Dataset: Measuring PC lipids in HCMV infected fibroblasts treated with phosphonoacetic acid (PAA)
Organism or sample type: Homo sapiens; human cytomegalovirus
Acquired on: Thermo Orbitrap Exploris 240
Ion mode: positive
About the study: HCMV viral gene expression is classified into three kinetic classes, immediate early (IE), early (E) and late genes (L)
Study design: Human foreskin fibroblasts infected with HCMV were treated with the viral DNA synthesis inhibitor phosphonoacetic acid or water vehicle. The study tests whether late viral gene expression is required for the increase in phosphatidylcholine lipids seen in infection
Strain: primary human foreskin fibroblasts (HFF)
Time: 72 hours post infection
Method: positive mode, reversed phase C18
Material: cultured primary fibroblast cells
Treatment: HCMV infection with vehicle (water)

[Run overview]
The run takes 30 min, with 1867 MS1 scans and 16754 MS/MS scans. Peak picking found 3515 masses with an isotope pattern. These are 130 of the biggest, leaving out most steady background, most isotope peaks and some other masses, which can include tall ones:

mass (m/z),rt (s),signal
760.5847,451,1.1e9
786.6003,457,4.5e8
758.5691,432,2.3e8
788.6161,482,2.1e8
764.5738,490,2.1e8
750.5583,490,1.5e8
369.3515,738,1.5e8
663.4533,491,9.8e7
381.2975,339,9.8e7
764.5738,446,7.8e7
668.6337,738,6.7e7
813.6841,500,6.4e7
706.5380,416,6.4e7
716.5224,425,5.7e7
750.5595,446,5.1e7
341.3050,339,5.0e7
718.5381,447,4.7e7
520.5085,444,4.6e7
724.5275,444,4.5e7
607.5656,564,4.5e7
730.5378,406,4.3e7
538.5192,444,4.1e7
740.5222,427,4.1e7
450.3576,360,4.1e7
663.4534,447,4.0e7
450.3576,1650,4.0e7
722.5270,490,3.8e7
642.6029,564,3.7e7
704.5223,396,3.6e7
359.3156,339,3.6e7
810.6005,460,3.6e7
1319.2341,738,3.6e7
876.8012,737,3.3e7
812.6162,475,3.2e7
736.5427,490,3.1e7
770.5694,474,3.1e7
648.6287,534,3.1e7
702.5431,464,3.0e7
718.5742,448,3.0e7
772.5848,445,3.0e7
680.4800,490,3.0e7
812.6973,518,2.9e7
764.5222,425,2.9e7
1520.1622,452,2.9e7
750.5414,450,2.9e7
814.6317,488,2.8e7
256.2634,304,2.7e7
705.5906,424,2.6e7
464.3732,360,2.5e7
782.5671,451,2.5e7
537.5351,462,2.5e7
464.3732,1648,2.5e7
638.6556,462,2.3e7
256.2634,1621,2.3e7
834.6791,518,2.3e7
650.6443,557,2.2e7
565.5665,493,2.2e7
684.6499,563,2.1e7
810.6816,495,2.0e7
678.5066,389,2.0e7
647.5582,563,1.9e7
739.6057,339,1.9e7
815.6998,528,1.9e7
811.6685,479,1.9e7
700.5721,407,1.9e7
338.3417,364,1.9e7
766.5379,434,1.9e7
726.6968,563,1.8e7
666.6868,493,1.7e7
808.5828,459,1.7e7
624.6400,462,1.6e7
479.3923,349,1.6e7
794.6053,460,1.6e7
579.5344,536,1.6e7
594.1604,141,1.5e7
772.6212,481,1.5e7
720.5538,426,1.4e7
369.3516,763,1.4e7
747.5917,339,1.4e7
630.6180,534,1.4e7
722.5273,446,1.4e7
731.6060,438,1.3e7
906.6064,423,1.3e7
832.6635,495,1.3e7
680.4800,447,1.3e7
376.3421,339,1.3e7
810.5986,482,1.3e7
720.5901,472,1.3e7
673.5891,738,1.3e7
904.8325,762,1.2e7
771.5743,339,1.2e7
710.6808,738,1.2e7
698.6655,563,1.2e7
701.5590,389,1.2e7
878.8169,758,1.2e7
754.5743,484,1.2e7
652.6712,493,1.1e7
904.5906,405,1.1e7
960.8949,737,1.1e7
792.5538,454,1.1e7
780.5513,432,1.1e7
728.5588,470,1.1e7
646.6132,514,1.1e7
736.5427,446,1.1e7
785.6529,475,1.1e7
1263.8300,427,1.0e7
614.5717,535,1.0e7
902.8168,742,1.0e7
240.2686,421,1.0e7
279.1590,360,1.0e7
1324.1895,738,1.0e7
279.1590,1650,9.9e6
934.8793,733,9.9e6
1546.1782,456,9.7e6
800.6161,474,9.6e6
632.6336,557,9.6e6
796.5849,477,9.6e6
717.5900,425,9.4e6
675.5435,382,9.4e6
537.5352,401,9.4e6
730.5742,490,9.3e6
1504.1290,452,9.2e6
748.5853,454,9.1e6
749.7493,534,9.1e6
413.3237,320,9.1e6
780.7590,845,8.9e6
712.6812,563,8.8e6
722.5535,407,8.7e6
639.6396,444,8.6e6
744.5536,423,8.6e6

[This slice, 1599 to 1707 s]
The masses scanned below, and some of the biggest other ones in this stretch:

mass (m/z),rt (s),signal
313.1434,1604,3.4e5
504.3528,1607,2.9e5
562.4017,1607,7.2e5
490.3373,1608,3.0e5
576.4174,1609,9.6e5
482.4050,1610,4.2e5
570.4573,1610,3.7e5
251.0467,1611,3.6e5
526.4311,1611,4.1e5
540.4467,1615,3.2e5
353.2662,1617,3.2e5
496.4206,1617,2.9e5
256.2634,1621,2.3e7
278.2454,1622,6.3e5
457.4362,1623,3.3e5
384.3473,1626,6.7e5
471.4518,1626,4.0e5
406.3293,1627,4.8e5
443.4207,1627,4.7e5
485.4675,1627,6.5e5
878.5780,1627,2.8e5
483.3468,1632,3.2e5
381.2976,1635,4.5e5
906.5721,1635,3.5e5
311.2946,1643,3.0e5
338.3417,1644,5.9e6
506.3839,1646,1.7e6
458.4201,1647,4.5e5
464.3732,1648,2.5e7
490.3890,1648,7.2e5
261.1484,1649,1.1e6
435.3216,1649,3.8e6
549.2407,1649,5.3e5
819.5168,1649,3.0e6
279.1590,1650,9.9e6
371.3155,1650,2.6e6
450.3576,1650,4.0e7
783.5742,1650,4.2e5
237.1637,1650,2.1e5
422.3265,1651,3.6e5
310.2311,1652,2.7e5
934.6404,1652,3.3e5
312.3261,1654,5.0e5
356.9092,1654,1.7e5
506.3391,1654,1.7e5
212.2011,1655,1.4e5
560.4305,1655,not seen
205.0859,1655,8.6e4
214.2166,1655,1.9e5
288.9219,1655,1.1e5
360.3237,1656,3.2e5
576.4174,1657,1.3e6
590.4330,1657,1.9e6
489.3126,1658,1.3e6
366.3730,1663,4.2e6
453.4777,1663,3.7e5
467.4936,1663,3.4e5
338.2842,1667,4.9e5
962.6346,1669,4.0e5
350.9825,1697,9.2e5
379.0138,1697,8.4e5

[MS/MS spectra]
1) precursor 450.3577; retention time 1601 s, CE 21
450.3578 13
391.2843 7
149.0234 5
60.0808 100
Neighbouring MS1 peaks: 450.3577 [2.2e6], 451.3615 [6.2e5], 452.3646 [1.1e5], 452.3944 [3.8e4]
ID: Composition C27H48NO4+; not identified further. Confidence 0.97.
Peaks: m/z 60.0808 C3H10N+; m/z 149.0234 C8H5O3+; m/z 391.2843 C24H39O4+ (C3H9N lost); m/z 450.3578 C27H48NO4+ (precursor)

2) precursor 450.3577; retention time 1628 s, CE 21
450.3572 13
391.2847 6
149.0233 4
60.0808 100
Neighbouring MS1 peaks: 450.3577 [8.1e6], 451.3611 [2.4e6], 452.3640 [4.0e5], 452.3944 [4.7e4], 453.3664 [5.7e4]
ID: Composition C27H48NO4+; not identified further. Confidence 0.97.
Peaks: m/z 60.0808 C3H10N+; m/z 149.0233 C8H5O3+; m/z 391.2847 C24H39O4+ (C3H9N lost); m/z 450.3572 C27H48NO4+ (precursor)

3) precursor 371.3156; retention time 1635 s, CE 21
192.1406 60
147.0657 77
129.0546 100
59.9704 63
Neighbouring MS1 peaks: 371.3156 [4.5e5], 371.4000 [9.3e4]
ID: Composition C22H43O4+; not identified further. Confidence 0.93.
Peaks: m/z 129.0546 C6H9O3+; m/z 147.0657 C6H11O4+

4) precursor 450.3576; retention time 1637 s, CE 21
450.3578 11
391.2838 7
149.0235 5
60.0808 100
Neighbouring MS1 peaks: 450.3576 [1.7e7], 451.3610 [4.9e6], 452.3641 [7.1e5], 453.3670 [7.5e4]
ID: Composition C27H48NO4+; not identified further. Confidence 0.97.
Peaks: m/z 60.0808 C3H10N+; m/z 149.0235 C8H5O3+; m/z 391.2838 C24H39O4+ (C3H9N lost); m/z 450.3578 C27H48NO4+ (precursor)

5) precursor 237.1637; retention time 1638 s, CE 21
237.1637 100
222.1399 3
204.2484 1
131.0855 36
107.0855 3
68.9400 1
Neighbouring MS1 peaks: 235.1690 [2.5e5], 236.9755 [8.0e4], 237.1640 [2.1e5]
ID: Composition C18H21+; not identified further. Confidence 0.99.
Peaks: m/z 107.0855 C8H11+; m/z 131.0855 C10H11+; m/z 237.1637 C18H21+ (precursor)

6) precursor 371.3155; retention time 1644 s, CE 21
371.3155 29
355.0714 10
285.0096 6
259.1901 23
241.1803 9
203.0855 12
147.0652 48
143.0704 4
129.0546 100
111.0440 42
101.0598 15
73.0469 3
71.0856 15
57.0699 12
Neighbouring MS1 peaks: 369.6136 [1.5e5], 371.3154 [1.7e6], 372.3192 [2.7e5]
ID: C22H42O4, seen as [M+H]+. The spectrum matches Di(2-ethylhexyl) adipate, CCCCC(CC)COC(=O)CCCCC(=O)OCC(CC)CCCC (MSI level 2). Compound class: Fatty Acyls.
Peaks: m/z 57.0699 C4H9+ (*CCCC); m/z 71.0856 C5H11+; m/z 101.0598 C5H9O2+; m/z 111.0440 C6H7O2+; m/z 129.0546 C6H9O3+; m/z 147.0652 C6H11O4+; m/z 241.1803 C14H25O3+ (*C(=O)CCCCC(=O)OCC(CC)CCCC); m/z 259.1901 C14H27O4+ (*OC(=O)CCCCC(=O)OCC(CC)CCCC); m/z 371.3155 C22H43O4+ (precursor)

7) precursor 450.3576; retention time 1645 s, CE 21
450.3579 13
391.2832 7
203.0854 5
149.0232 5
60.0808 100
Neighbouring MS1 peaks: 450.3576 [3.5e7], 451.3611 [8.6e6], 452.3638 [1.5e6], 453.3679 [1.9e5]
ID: Composition C27H48NO4+; not identified further. Confidence 0.97.
Peaks: m/z 60.0808 C3H10N+; m/z 149.0232 C8H5O3+; m/z 391.2832 C24H39O4+ (C3H9N lost); m/z 450.3579 C27H48NO4+ (precursor)

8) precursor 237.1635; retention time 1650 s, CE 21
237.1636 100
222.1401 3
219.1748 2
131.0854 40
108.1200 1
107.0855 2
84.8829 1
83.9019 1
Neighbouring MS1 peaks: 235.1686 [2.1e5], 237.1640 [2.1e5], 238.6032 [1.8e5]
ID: Composition C18H21+; not identified further. Confidence 0.99.
Possible structures (probability): 0.08 1,1-bis(3,5-dimethylphenyl)ethanol, Cc1cc(C)cc(C(C)(O)c2cc(C)cc(C)c2)c1 as [M+H-H2O]+; 0.05 4-[1-(3,4-dimethylphenyl)ethenyl]-1,2-dimethylbenzene, C=C(c1ccc(C)c(C)c1)c1ccc(C)c(C)c1 as [M+H]+; 0.04 1-[1-(3,5-dimethylphenyl)ethenyl]-3,5-dimethylbenzene, C=C(c1cc(C)cc(C)c1)c1cc(C)cc(C)c1 as [M+H]+; 0.03 1,1-bis(2,5-dimethylphenyl)ethanol, Cc1ccc(C)c(C(C)(O)c2cc(C)ccc2C)c1 as [M+H-H2O]+; 0.80 other
Peaks: m/z 107.0855 C8H11+; m/z 131.0854 C10H11+; m/z 237.1636 C18H21+ (precursor)

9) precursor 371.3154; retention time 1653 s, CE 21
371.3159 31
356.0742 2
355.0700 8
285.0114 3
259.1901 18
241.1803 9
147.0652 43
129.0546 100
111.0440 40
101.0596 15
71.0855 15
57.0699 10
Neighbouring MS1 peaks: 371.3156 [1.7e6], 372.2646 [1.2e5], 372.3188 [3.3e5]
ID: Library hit: Di(2-ethylhexyl) adipate; C22H42O4; [M+H]+; C(CCC(=O)OCC(CC)CCCC)CC(=O)OCC(CC)CCCC. Stereochemistry is not determined. Class: Fatty Acyls.
Peaks: m/z 57.0699 C4H9+ (*CCCC); m/z 71.0855 C5H11+; m/z 101.0596 C5H9O2+; m/z 111.0440 C6H7O2+; m/z 129.0546 C6H9O3+; m/z 147.0652 C6H11O4+; m/z 241.1803 C14H25O3+ (*C(=O)CCCCC(=O)OCC(CC)CCCC); m/z 259.1901 C14H27O4+ (*OC(=O)CCCCC(=O)OCC(CC)CCCC); m/z 371.3159 C22H43O4+ (precursor)

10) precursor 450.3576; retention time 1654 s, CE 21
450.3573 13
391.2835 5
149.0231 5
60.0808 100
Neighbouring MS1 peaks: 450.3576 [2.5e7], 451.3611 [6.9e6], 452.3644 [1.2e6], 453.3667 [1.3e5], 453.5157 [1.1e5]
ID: Composition C27H48NO4+; not identified further. Confidence 0.97.
Peaks: m/z 60.0808 C3H10N+; m/z 149.0231 C8H5O3+; m/z 391.2835 C24H39O4+ (C3H9N lost); m/z 450.3573 C27H48NO4+ (precursor)

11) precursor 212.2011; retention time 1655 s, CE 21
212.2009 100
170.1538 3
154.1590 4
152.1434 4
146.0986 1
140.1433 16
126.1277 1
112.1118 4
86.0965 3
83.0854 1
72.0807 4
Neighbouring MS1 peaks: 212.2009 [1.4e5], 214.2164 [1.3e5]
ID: Composition C13H26NO+; not identified further. Confidence 0.99.
Peaks: m/z 72.0807 C4H10N+; m/z 83.0854 C6H11+; m/z 86.0965 C5H12N+; m/z 112.1118 C7H14N+; m/z 126.1277 C8H16N+ (C5H10O lost); m/z 140.1433 C9H18N+ (C4H8O lost); m/z 152.1434 C10H18N+ (C3H8O lost); m/z 154.1590 C10H20N+ (C3H6O lost); m/z 170.1538 C10H20NO+ (C3H6 lost); m/z 212.2009 C13H26NO+ (precursor)

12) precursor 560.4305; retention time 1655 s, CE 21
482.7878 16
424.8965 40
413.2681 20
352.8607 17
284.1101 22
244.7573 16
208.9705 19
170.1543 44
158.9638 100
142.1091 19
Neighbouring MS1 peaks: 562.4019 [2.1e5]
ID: No annotation.

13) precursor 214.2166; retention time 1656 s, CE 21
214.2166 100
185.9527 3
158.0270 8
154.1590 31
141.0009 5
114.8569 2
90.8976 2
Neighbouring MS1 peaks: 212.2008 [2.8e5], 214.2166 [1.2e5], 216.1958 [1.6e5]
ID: C13H28NO+; most likely C13H27NO as [M+H]+. No structure assigned. Confidence 0.93.
Peaks: m/z 154.1590 C10H20N+ (C3H8O lost); m/z 214.2166 C13H28NO+ (precursor)

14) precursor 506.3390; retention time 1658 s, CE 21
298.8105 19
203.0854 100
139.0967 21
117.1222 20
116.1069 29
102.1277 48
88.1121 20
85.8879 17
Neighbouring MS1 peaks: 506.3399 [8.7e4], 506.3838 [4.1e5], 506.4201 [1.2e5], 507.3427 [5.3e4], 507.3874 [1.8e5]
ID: Composition C29H49NO4P+; not identified further. This ion alone may not settle the call. Confidence 0.96.
Peaks: m/z 203.0854 C16H11+

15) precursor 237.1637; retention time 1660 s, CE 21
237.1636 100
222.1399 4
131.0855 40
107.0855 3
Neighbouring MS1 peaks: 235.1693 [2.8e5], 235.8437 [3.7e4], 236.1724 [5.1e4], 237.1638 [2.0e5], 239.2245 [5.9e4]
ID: Composition C18H21+; not identified further. Confidence 0.99.
Possible structures (probability): 0.08 1,1-bis(3,5-dimethylphenyl)ethanol, Cc1cc(C)cc(C(C)(O)c2cc(C)cc(C)c2)c1 as [M+H-H2O]+; 0.05 4-[1-(3,4-dimethylphenyl)ethenyl]-1,2-dimethylbenzene, C=C(c1ccc(C)c(C)c1)c1ccc(C)c(C)c1 as [M+H]+; 0.04 1-[1-(3,5-dimethylphenyl)ethenyl]-3,5-dimethylbenzene, C=C(c1cc(C)cc(C)c1)c1cc(C)cc(C)c1 as [M+H]+; 0.03 1,1-bis(2,5-dimethylphenyl)ethanol, Cc1ccc(C)c(C(C)(O)c2cc(C)ccc2C)c1 as [M+H-H2O]+; 0.80 other
Peaks: m/z 107.0855 C8H11+; m/z 131.0855 C10H11+; m/z 237.1636 C18H21+ (precursor)

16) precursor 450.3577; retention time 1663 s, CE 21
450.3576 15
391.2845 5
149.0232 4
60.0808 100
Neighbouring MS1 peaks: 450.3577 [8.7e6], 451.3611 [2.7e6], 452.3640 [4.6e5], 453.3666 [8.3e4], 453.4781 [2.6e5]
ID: Composition C27H48NO4+; not identified further. Confidence 0.97.
Peaks: m/z 60.0808 C3H10N+; m/z 149.0232 C8H5O3+; m/z 391.2845 C24H39O4+ (C3H9N lost); m/z 450.3576 C27H48NO4+ (precursor)

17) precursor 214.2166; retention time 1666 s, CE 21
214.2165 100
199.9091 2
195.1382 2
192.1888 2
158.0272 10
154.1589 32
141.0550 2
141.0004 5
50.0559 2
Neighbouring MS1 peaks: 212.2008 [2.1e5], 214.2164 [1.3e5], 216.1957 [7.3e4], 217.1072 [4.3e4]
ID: Ion formula probably C13H28NO+. The call may need more than this one scan. Confidence 0.84.
Peaks: m/z 154.1589 C10H20N+ (C3H8O lost); m/z 214.2165 C13H28NO+ (precursor)

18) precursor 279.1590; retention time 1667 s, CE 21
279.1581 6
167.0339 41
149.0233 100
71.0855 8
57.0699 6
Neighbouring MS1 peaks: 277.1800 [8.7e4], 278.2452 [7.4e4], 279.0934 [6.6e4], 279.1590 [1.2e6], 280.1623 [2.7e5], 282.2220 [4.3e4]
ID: [M+H]+ of C16H22O4; best candidate, uncertain: MEHP, CCCCC(CC)COC(=O)c1ccccc1C(=O)O. Confidence 0.67. Class: Benzene and substituted derivatives.
Possible structures for C16H22O4 [M+H]+ (probability): 0.67 MEHP, CCCCC(CC)COC(=O)c1ccccc1C(=O)O; 0.04 Octyl hydrogen phthalate, CCCCCCCCOC(=O)c1ccccc1C(=O)O; 0.29 other
Peaks: m/z 57.0699 C4H9+; m/z 71.0855 C5H11+; m/z 149.0233 C8H5O3+; m/z 167.0339 C8H7O4+; m/z 279.1581 C16H23O4+ (precursor)

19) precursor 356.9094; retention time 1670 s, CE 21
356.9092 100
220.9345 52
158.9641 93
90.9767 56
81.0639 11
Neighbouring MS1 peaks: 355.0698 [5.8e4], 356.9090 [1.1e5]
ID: Reads as inorganic or metal-containing ion. Confidence 0.80.

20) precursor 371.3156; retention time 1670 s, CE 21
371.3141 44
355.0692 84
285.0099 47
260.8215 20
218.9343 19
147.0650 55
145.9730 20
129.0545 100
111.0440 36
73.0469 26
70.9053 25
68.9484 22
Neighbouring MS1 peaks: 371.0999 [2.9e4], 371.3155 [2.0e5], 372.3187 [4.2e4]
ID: Composition C22H43O4+; not identified further. This scan alone may not settle the call.

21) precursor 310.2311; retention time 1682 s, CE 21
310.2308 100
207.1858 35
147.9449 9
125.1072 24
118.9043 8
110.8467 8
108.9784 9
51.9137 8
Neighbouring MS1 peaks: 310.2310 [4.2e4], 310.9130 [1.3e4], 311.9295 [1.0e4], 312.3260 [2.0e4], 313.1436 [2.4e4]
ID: [M+H]+ of C17H31N3S; best candidate, uncertain: N,N'-dicyclohexylthiomorpholine-4-carboximidamide, C1CCC(N=C(NC2CCCCC2)N2CCSCC2)CC1. This scan alone may not settle the call. Confidence 0.52.
Possible structures for C17H31N3S [M+H]+ (probability): 0.52 N,N'-dicyclohexylthiomorpholine-4-carboximidamide, C1CCC(N=C(NC2CCCCC2)N2CCSCC2)CC1; 0.48 other
Peaks: m/z 125.1072 C7H13N2+; m/z 207.1858 C13H23N2+; m/z 310.2308 C17H32N3S+ (precursor)

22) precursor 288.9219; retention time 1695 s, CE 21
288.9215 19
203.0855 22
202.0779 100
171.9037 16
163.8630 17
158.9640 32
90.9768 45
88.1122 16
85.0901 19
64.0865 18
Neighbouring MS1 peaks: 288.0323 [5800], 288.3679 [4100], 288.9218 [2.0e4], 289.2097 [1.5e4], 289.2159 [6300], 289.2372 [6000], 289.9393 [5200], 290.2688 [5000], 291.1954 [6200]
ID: Reads as inorganic or metal-containing ion. This scan alone may not settle the call. Confidence 0.78. The spectrum may be mixed.

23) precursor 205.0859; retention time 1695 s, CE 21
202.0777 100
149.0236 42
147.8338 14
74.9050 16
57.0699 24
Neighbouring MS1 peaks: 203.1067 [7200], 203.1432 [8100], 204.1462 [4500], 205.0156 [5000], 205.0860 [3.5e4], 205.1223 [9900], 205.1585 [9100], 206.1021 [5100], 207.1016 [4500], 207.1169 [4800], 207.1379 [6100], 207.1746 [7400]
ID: Ion formula probably C12H13O3+.

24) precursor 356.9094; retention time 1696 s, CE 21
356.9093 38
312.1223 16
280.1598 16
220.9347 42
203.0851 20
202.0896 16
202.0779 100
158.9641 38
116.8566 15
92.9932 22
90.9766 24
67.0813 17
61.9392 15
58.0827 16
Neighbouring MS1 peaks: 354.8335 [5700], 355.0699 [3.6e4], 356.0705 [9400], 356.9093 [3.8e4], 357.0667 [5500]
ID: Reads as inorganic or metal-containing ion. Confidence 0.80.

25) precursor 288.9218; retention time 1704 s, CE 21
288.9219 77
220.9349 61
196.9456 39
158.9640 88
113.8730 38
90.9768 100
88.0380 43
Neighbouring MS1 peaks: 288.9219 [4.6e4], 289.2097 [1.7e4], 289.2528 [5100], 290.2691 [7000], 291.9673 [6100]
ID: Reads as inorganic or metal-containing ion. This scan alone may not settle the call. Confidence 0.78.

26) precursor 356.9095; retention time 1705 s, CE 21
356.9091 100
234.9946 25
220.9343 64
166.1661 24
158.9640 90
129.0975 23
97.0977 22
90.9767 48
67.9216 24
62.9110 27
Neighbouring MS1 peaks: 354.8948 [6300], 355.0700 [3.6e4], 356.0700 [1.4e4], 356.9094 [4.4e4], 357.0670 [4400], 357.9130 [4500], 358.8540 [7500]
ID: Reads as inorganic or metal-containing ion. Confidence 0.65.

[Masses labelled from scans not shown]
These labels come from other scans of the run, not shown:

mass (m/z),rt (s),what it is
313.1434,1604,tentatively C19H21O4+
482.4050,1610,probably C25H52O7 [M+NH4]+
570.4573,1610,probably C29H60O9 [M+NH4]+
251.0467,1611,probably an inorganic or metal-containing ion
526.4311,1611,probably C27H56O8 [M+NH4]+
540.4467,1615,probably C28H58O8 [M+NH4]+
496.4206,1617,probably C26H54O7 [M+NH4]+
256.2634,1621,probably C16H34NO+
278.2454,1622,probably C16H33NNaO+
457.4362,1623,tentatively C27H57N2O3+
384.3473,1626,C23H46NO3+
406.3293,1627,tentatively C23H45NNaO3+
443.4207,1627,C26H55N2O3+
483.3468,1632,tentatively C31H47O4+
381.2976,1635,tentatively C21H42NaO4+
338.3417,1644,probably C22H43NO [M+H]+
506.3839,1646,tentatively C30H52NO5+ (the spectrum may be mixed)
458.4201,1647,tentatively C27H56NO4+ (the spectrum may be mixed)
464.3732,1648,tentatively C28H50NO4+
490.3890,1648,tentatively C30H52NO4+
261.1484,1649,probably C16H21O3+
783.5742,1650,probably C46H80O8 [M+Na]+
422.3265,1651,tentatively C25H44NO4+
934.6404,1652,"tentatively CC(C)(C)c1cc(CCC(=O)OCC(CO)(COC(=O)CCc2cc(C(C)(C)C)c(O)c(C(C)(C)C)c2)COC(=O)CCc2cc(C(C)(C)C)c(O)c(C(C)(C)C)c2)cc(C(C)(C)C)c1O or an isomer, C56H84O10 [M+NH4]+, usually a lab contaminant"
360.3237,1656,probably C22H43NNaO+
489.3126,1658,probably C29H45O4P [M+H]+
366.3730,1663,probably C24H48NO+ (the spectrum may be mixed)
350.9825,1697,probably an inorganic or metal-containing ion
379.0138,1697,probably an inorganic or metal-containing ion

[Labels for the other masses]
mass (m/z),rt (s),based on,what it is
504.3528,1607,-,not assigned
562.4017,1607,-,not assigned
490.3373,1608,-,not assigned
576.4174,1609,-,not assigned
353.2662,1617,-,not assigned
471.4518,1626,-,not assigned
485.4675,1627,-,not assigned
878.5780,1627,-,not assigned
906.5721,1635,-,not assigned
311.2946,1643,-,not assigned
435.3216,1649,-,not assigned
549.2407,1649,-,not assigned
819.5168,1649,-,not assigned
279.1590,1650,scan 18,"tentatively MEHP, C16H22O4 [M+H]+, usually a lab contaminant"
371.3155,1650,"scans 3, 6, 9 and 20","putatively Di(2-ethylhexyl) adipate, C22H42O4 [M+H]+, usually a lab contaminant"
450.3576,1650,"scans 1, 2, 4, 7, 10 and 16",C27H48NO4+
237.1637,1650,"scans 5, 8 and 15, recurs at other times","C18H21+ (perhaps background, or a peak's tail)"
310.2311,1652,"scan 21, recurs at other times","tentatively N,N'-dicyclohexylthiomorpholine-4-carboximidamide, C17H31N3S [M+H]+ (perhaps background, or a peak's tail)"
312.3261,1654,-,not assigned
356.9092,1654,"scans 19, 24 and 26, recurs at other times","probably an inorganic or metal-containing ion (perhaps background, or a peak's tail)"
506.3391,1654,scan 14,probably C29H49NO4P+
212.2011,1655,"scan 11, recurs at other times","C13H26NO+ (perhaps background, or a peak's tail)"
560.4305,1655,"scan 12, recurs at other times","not assigned (perhaps background, or a peak's tail)"
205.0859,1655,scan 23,tentatively C12H13O3+
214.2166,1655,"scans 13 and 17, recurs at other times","probably C13H27NO [M+H]+ (perhaps background, or a peak's tail)"
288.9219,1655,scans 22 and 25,probably an inorganic or metal-containing ion
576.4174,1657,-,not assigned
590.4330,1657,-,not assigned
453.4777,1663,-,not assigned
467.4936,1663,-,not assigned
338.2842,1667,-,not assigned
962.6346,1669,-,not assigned